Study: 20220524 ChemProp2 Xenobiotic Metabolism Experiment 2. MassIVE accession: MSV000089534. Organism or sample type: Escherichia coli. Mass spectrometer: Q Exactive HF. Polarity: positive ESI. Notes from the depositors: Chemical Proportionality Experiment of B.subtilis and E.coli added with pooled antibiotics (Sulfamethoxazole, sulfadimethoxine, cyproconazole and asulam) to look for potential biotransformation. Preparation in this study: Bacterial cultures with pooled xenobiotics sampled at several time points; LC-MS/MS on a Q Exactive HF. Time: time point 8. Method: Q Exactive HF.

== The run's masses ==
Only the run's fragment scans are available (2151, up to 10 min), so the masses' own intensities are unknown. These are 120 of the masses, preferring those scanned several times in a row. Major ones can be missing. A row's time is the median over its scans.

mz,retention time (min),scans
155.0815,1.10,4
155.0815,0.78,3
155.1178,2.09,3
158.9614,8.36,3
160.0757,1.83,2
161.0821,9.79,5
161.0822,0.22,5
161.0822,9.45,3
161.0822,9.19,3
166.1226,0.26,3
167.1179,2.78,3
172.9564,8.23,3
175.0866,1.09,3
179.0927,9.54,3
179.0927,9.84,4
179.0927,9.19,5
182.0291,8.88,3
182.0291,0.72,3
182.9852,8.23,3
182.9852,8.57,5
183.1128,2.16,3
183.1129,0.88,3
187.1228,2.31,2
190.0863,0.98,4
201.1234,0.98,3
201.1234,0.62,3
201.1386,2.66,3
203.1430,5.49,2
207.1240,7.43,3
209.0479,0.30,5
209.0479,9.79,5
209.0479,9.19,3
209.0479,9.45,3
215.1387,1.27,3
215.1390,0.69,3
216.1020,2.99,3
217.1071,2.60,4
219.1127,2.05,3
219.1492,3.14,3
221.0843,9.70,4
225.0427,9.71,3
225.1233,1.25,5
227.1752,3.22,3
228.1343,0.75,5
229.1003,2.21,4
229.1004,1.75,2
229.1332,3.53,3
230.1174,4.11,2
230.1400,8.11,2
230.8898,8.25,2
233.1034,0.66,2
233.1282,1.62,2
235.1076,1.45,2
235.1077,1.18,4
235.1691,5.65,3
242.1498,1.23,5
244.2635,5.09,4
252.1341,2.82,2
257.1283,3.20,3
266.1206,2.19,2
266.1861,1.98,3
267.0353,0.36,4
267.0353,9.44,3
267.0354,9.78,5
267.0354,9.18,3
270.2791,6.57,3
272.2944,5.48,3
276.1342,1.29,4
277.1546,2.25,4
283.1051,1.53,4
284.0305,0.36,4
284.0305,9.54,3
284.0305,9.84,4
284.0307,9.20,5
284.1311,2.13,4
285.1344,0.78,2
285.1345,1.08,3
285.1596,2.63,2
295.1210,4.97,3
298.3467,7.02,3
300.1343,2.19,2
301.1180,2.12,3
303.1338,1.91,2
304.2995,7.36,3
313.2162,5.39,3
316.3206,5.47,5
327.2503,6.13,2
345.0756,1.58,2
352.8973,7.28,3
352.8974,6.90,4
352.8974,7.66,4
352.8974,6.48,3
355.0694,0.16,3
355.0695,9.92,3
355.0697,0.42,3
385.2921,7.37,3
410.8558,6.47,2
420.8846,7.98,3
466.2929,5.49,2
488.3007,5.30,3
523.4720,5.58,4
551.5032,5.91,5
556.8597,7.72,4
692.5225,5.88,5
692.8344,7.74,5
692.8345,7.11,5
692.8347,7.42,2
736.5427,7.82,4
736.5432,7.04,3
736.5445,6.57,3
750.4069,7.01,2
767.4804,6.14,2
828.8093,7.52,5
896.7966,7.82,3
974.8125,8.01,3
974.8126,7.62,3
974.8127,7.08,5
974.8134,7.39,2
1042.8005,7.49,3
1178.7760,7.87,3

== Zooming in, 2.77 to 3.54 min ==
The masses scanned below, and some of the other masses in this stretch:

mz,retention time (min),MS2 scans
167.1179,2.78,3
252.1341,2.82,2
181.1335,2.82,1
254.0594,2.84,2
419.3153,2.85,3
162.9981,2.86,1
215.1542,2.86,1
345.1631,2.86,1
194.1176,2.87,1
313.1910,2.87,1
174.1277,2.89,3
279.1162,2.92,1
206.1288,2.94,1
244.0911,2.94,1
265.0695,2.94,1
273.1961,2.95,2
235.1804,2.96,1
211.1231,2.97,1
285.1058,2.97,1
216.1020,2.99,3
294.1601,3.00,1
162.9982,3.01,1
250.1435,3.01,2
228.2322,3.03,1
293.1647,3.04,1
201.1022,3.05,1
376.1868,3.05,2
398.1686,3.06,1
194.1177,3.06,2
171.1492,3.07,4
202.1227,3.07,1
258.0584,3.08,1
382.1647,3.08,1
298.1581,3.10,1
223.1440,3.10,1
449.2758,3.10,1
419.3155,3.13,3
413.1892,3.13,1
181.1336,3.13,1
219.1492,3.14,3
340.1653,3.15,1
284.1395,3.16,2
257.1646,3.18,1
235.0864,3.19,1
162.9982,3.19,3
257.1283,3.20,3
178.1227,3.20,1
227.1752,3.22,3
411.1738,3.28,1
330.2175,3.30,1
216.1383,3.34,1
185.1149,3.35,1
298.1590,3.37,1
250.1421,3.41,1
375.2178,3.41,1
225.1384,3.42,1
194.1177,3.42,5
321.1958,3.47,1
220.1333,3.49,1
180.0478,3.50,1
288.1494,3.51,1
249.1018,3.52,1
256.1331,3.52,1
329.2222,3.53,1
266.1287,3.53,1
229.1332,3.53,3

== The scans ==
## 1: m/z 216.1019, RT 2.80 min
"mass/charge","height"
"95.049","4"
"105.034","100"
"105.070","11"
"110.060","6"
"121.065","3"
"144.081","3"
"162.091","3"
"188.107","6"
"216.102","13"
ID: The ion is C13H14NO2+.
Peaks:
  216.102 = C13H14NO2+ precursor
  188.107 = C12H14NO+ (loss of CO)
  110.060 = C6H8NO+ (loss of C7H6O)
  105.070 = C8H9+ (loss of C5H5NO2)
  105.034 = C7H5O+ (loss of C6H9NO)

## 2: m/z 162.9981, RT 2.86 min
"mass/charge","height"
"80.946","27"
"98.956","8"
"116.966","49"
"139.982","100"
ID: Likely inorganic or metal-containing ion.

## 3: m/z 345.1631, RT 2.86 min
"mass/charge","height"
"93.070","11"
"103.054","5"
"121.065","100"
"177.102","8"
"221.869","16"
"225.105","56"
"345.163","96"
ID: The ion is C19H25N2O2S+.
Peaks:
  345.163 = C19H25N2O2S+ precursor
  225.105 = C11H17N2OS+ (loss of C8H8O)
  177.102 = C10H13N2O+ (loss of C9H12OS)
  121.065 = C8H9O+
  103.054 = C8H7+
  93.070 = C7H9+

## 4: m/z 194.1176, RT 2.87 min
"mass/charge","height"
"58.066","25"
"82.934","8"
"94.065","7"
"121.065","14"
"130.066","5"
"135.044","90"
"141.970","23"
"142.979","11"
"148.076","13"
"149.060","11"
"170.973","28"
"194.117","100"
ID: Likely formula C11H15NO2 ([M+H]+, ion C11H16NO2+). A better scan would help confirm this.
Peaks:
  194.117 = C11H16NO2+ precursor
  149.060 = C9H9O2+ (loss of C2H7N)
  148.076 = C9H10NO+ (loss of C2H6O)
  135.044 = C8H7O2+ (loss of C3H9N)
  130.066 = C9H8N+
  121.065 = C8H9O+ (loss of C3H7NO)
  94.065 = C6H8N+ (loss of C5H8O2)
  58.066 = C3H8N+ (loss of C8H8O2)

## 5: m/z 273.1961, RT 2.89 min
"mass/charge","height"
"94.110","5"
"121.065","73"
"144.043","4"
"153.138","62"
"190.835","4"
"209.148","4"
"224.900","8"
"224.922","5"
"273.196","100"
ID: Likely formula C17H24N2O ([M+H]+, ion C17H25N2O+).
Peaks:
  273.196 = C17H25N2O+ precursor
  153.138 = C9H17N2+ (loss of C8H8O)
  121.065 = C8H9O+ (loss of C9H16N2)

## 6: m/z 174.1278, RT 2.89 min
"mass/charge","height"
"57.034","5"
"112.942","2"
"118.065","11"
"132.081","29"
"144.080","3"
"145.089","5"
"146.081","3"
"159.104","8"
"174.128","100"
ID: [M+H]+ of C12H15N, probably 2,2,4-Trimethyl-1,2-dihydroquinoline, CC1=CC(C)(C)Nc2ccccc21.
Chance of each structure for C12H15N [M+H]+:
  2,2,4-Trimethyl-1,2-dihydroquinoline, CC1=CC(C)(C)Nc2ccccc21 (0.76)
  other (0.24)
Peaks:
  174.128 = C12H16N+ precursor
  159.104 = C11H13N+•
  145.089 = C10H11N+•
  144.080 = C10H10N+ (loss of C2H6)
  132.081 = C9H10N+ (loss of C3H6)
  118.065 = C8H8N+ (loss of C4H8)

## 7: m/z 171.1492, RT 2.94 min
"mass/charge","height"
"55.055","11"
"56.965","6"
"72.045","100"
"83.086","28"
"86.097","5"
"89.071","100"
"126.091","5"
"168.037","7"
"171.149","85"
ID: Likely formula C9H18N2O ([M+H]+, ion C9H19N2O+).
Chance of each structure for C9H18N2O [M+H]+:
  3-Cyclohexyl-1,1-dimethylurea, CN(C)C(=O)NC1CCCCC1 (0.38)
  other (0.62)
Peaks:
  171.149 = C9H19N2O+ precursor
  126.091 = C7H12NO+ (loss of C2H7N)
  89.071 = C3H9N2O+ (loss of C6H10)
  86.097 = C5H12N+ (loss of C4H7NO)
  83.086 = C6H11+ (loss of C3H8N2O)
  72.045 = C3H6NO+ (loss of C6H13N)
  55.055 = C4H7+ (loss of C5H12N2O)

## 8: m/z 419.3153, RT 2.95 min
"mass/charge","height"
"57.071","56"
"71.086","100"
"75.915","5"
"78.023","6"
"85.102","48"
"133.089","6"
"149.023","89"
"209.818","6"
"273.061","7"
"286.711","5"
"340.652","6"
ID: Likely formula C26H42O4 ([M+H]+, ion C26H43O4+).
Peaks:
  149.023 = C8H5O3+
  85.102 = C6H13+
  71.086 = C5H11+
  57.071 = C4H9+

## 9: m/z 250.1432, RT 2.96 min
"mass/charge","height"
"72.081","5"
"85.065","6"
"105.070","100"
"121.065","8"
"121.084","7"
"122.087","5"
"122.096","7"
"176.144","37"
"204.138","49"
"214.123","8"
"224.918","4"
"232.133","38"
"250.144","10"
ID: The ion is C14H20NO3+.
Peaks:
  250.144 = C14H20NO3+ precursor
  232.133 = C14H18NO2+ (loss of H2O)
  214.123 = C14H16NO+ (loss of 2 H2O)
  204.138 = C13H18NO+ (loss of CH2O2)
  176.144 = C12H18N+ (loss of C2H2O3)
  122.096 = C8H12N+ (loss of C6H8O3)
  121.065 = C8H9O+ (loss of C6H11NO2)
  105.070 = C8H9+ (loss of C6H11NO3)
  85.065 = C5H9O+ (loss of C9H11NO2)
  72.081 = C4H10N+ (loss of C10H10O3)

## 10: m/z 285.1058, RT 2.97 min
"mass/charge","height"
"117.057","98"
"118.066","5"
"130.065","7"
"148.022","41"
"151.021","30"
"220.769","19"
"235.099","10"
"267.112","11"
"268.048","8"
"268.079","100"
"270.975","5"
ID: Likely formula C16H16N2OS ([M+H]+, ion C16H17N2OS+).
Peaks:
  268.079 = C16H14NOS+ (loss of NH3)
  151.021 = C8H7OS+ (loss of C8H10N2)
  148.022 = C8H6NS+ (loss of C8H11NO)
  130.065 = C9H8N+ (loss of C7H9NOS)
  118.066 = C8H8N+ (loss of C8H9NOS)
  117.057 = C8H7N+•

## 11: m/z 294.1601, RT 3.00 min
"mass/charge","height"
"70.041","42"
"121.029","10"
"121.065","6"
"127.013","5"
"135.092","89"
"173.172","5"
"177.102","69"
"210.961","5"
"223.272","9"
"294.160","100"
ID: Likely formula C18H19N3O ([M+H]+, ion C18H20N3O+).
Peaks:
  294.160 = C18H20N3O+ precursor
  177.102 = C10H13N2O+ (loss of C8H7N)
  135.092 = C8H11N2+ (loss of C10H9NO)
  121.065 = C8H9O+ (loss of C10H11N3)

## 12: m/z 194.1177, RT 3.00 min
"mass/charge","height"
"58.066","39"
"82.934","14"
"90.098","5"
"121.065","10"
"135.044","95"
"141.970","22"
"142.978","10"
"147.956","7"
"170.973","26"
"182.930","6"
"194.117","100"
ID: The ion is C11H16NO2+. A better scan would help confirm this.
Peaks:
  194.117 = C11H16NO2+ precursor
  135.044 = C8H7O2+ (loss of C3H9N)
  121.065 = C8H9O+ (loss of C3H7NO)
  58.066 = C3H8N+ (loss of C8H8O2)

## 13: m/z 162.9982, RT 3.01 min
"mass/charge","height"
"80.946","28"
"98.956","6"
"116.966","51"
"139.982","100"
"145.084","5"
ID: Likely inorganic or metal-containing ion.

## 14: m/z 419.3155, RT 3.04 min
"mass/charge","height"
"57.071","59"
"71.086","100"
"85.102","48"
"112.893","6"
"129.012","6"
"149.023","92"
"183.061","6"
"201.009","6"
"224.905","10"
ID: Likely formula C26H42O4 ([M+H]+, ion C26H43O4+). Class: Benzene and substituted derivatives.
Peaks:
  149.023 = C8H5O3+
  85.102 = C6H13+
  71.086 = C5H11+
  57.071 = C4H9+

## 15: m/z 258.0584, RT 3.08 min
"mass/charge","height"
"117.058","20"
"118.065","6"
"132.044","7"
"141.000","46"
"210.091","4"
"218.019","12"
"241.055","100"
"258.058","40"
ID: Likely formula C14H11NO2S ([M+H]+, ion C14H12NO2S+). Class: Indoles and derivatives.
Chance of each structure for C14H11NO2S [M+H]+:
  O=S(c1ccc(O)cc1)c1c[nH]c2ccccc12 (in silico) (0.21)
  other (0.79)
Peaks:
  258.058 = C14H12NO2S+ precursor
  241.055 = C14H11NOS+•
  141.000 = C6H5O2S+ (loss of C8H7N)
  132.044 = C8H6NO+ (loss of C6H6OS)
  118.065 = C8H8N+ (loss of C6H4O2S)
  117.058 = C8H7N+•

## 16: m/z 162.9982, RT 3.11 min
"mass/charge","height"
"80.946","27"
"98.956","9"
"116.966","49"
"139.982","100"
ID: Likely inorganic or metal-containing ion.

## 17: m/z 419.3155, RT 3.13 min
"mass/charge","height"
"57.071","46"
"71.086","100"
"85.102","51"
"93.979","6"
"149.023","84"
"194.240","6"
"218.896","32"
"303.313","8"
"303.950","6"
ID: Likely formula C26H42O4 ([M+H]+, ion C26H43O4+). Class: Benzene and substituted derivatives.
Peaks:
  149.023 = C8H5O3+
  85.102 = C6H13+
  71.086 = C5H11+
  57.071 = C4H9+

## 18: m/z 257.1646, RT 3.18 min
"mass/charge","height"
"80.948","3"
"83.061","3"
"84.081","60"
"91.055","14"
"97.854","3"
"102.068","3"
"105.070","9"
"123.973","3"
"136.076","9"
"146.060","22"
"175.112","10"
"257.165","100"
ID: Likely formula C16H20N2O ([M+H]+, ion C16H21N2O+).
Peaks:
  257.165 = C16H21N2O+ precursor
  175.112 = C12H15O+ (loss of C4H6N2)
  146.060 = C9H8NO+ (loss of C7H13N)
  136.076 = C8H10NO+ (loss of C8H11N)
  105.070 = C8H9+ (loss of C8H12N2O)
  91.055 = C7H7+ (loss of C9H14N2O)
  84.081 = C5H10N+ (loss of C11H11NO)
  83.061 = C4H7N2+ (loss of C12H14O)

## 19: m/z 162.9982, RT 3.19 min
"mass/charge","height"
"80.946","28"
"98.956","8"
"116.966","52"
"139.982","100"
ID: Likely inorganic or metal-containing ion.

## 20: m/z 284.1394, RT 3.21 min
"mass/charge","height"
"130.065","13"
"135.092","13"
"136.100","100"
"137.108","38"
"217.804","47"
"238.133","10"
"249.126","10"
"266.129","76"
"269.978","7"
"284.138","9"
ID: Likely formula C16H17N3O2 ([M+H]+, ion C16H18N3O2+).
Chance of each structure for C16H17N3O2 [M+H]+:
  Cc1nc(C)c(CC2(O)C(=O)Nc3ccccc32)nc1C (in silico) (0.19)
  other (0.81)
Peaks:
  284.138 = C16H18N3O2+ precursor
  266.129 = C16H16N3O+ (loss of H2O)
  238.133 = C15H16N3+ (loss of CH2O2)
  137.108 = C8H13N2+ (loss of C8H5NO2)
  136.100 = C8H12N2+•
  135.092 = C8H11N2+ (loss of C8H7NO2)
  130.065 = C9H8N+ (loss of C7H10N2O2)

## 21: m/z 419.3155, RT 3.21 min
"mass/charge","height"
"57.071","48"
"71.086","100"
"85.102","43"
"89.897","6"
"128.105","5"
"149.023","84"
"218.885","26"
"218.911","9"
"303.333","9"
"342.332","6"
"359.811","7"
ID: Likely formula C26H42O4 ([M+H]+, ion C26H43O4+).
Peaks:
  149.023 = C8H5O3+
  85.102 = C6H13+
  71.086 = C5H11+
  57.071 = C4H9+

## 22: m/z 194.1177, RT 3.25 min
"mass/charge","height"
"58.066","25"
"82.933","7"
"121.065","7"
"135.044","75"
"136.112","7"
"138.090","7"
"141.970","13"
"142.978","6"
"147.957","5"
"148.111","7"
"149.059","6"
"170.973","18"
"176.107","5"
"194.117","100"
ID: The ion is C11H16NO2+. A better scan would help confirm this.
Peaks:
  194.117 = C11H16NO2+ precursor
  176.107 = C11H14NO+ (loss of H2O)
  149.059 = C9H9O2+ (loss of C2H7N)
  148.111 = C10H14N+ (loss of CH2O2)
  138.090 = C8H12NO+ (loss of C3H4O)
  136.112 = C9H14N+ (loss of C2H2O2)
  135.044 = C8H7O2+ (loss of C3H9N)
  121.065 = C8H9O+ (loss of C3H7NO)
  58.066 = C3H8N+ (loss of C8H8O2)

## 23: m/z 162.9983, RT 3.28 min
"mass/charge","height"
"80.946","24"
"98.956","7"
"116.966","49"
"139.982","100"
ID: Likely inorganic or metal-containing ion.

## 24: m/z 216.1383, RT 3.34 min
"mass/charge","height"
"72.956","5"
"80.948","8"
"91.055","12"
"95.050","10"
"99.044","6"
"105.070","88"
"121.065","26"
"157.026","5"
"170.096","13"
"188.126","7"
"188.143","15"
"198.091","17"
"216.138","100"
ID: The ion is C14H18NO+.
Peaks:
  216.138 = C14H18NO+ precursor
  188.143 = C13H18N+ (loss of CO)
  170.096 = C12H12N+ (loss of C2H6O)
  121.065 = C8H9O+ (loss of C6H9N)
  105.070 = C8H9+ (loss of C6H9NO)
  95.050 = C6H7O+ (loss of C8H11N)
  91.055 = C7H7+ (loss of C7H11NO)

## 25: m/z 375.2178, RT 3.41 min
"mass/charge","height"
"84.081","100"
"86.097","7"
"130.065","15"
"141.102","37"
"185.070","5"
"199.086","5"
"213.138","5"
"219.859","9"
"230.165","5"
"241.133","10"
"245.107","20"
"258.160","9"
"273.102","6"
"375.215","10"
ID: Likely formula C23H26N4O ([M+H]+, ion C23H27N4O+).
Chance of each structure for C23H26N4O [M+H]+:
  NCCCCCNC(=O)C(c1c[nH]c2ccccc12)c1c[nH]c2ccccc12 (in silico) (0.12)
  other (0.88)
Peaks:
  375.215 = C23H27N4O+ precursor
  273.102 = C18H13N2O+ (loss of C5H14N2)
  258.160 = C15H20N3O+ (loss of C8H7N)
  245.107 = C17H13N2+ (loss of C6H14N2O)
  241.133 = C15H17N2O+ (loss of C8H10N2)
  230.165 = C14H20N3+ (loss of C9H7NO)
  213.138 = C14H17N2+ (loss of C9H10N2O)
  185.070 = C11H9N2O+ (loss of C12H18N2)
  141.102 = C7H13N2O+
  130.065 = C9H8N+
  86.097 = C5H12N+
  84.081 = C5H10N+

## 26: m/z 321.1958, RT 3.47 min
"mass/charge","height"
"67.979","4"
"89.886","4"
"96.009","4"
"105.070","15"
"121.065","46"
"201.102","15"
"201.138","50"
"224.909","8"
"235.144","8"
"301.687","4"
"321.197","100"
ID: The ion is C21H25N2O+.
Peaks:
  321.197 = C21H25N2O+ precursor
  201.138 = C13H17N2+ (loss of C8H8O)
  201.102 = C12H13N2O+ (loss of C9H12)
  121.065 = C8H9O+
  105.070 = C8H9+

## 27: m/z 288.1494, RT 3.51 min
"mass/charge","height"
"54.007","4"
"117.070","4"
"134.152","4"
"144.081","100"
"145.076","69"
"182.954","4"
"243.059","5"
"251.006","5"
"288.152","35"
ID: Likely formula C19H17N3 ([M+H]+, ion C19H18N3+).
Peaks:
  288.152 = C19H18N3+ precursor
  145.076 = C9H9N2+ (loss of C10H9N)
  144.081 = C10H10N+ (loss of C9H8N2)
  117.070 = C9H9+ (loss of C10H9N3)

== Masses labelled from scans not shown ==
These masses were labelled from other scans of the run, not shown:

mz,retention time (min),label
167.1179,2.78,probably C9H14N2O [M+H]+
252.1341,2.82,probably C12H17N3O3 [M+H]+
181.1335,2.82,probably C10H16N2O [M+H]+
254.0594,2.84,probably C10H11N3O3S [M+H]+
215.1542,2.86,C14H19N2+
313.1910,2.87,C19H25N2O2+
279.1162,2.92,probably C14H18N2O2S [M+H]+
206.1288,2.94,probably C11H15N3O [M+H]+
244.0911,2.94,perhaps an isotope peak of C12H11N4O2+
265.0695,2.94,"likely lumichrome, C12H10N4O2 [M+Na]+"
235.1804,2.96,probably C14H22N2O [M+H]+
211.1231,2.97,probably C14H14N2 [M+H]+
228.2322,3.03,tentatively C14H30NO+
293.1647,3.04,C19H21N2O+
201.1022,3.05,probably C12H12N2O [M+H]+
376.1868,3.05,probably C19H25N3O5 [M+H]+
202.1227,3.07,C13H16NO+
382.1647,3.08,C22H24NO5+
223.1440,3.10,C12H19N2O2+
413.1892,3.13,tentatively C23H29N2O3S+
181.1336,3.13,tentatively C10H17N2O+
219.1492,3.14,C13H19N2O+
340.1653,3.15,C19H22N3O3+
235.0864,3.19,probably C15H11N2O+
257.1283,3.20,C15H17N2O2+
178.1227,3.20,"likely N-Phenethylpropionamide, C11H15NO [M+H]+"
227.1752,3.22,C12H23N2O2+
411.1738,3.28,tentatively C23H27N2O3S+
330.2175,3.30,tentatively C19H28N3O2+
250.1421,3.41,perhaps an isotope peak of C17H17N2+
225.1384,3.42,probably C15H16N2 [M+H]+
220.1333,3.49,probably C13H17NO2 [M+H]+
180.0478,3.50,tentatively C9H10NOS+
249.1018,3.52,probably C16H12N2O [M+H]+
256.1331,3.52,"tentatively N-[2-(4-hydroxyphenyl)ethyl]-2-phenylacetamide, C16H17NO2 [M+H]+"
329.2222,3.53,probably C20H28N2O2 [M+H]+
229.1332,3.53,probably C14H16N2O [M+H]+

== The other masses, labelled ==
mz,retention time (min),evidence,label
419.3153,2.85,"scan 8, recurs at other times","probably C26H42O4 [M+H]+ (perhaps background, or a peak's tail)"
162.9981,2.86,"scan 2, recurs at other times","probably an inorganic or metal-containing ion (perhaps background, or a peak's tail)"
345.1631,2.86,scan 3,C19H25N2O2S+
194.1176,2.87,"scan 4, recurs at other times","probably C11H15NO2 [M+H]+ (perhaps background, or a peak's tail)"
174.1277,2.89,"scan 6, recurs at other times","likely 2,2,4-Trimethyl-1,2-dihydroquinoline, C12H15N [M+H]+, usually a lab contaminant (perhaps background, or a peak's tail)"
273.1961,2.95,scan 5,probably C17H24N2O [M+H]+
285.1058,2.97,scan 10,probably C16H16N2OS [M+H]+
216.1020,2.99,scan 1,C13H14NO2+
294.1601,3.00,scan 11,probably C18H19N3O [M+H]+
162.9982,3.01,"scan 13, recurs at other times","probably an inorganic or metal-containing ion (perhaps background, or a peak's tail)"
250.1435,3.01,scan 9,C14H20NO3+
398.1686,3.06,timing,probably [M+Na]+ of the molecule that gives 376.1868 (C19H25N3O5)
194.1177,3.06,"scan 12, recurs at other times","probably C11H16NO2+ (perhaps background, or a peak's tail)"
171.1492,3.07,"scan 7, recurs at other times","probably C9H18N2O [M+H]+ (perhaps background, or a peak's tail)"
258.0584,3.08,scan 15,probably C14H11NO2S [M+H]+
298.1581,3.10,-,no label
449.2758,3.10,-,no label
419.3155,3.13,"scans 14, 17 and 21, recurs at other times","probably C26H42O4 [M+H]+ (perhaps background, or a peak's tail)"
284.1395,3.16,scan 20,probably C16H17N3O2 [M+H]+
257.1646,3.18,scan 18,probably C16H20N2O [M+H]+
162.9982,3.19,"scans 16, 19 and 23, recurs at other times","probably an inorganic or metal-containing ion (perhaps background, or a peak's tail)"
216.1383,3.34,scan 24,C14H18NO+
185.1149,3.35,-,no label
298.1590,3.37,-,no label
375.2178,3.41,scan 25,probably C23H26N4O [M+H]+
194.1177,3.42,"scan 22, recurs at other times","probably C11H16NO2+ (perhaps background, or a peak's tail)"
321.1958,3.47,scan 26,C21H25N2O+
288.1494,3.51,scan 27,probably C19H17N3 [M+H]+
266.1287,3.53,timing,probably [M+NH4]+ of the molecule that gives 249.1018 (C16H12N2O)

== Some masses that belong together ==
- At 3.05 min, 2 masses probably come from one molecule, C19H25N3O5: 376.1868 [M+H]+ and 398.1686 [M+Na]+.
- At 3.52 min, 2 masses probably come from one molecule, C16H12N2O: 249.1018 [M+H]+ and 266.1287 [M+NH4]+.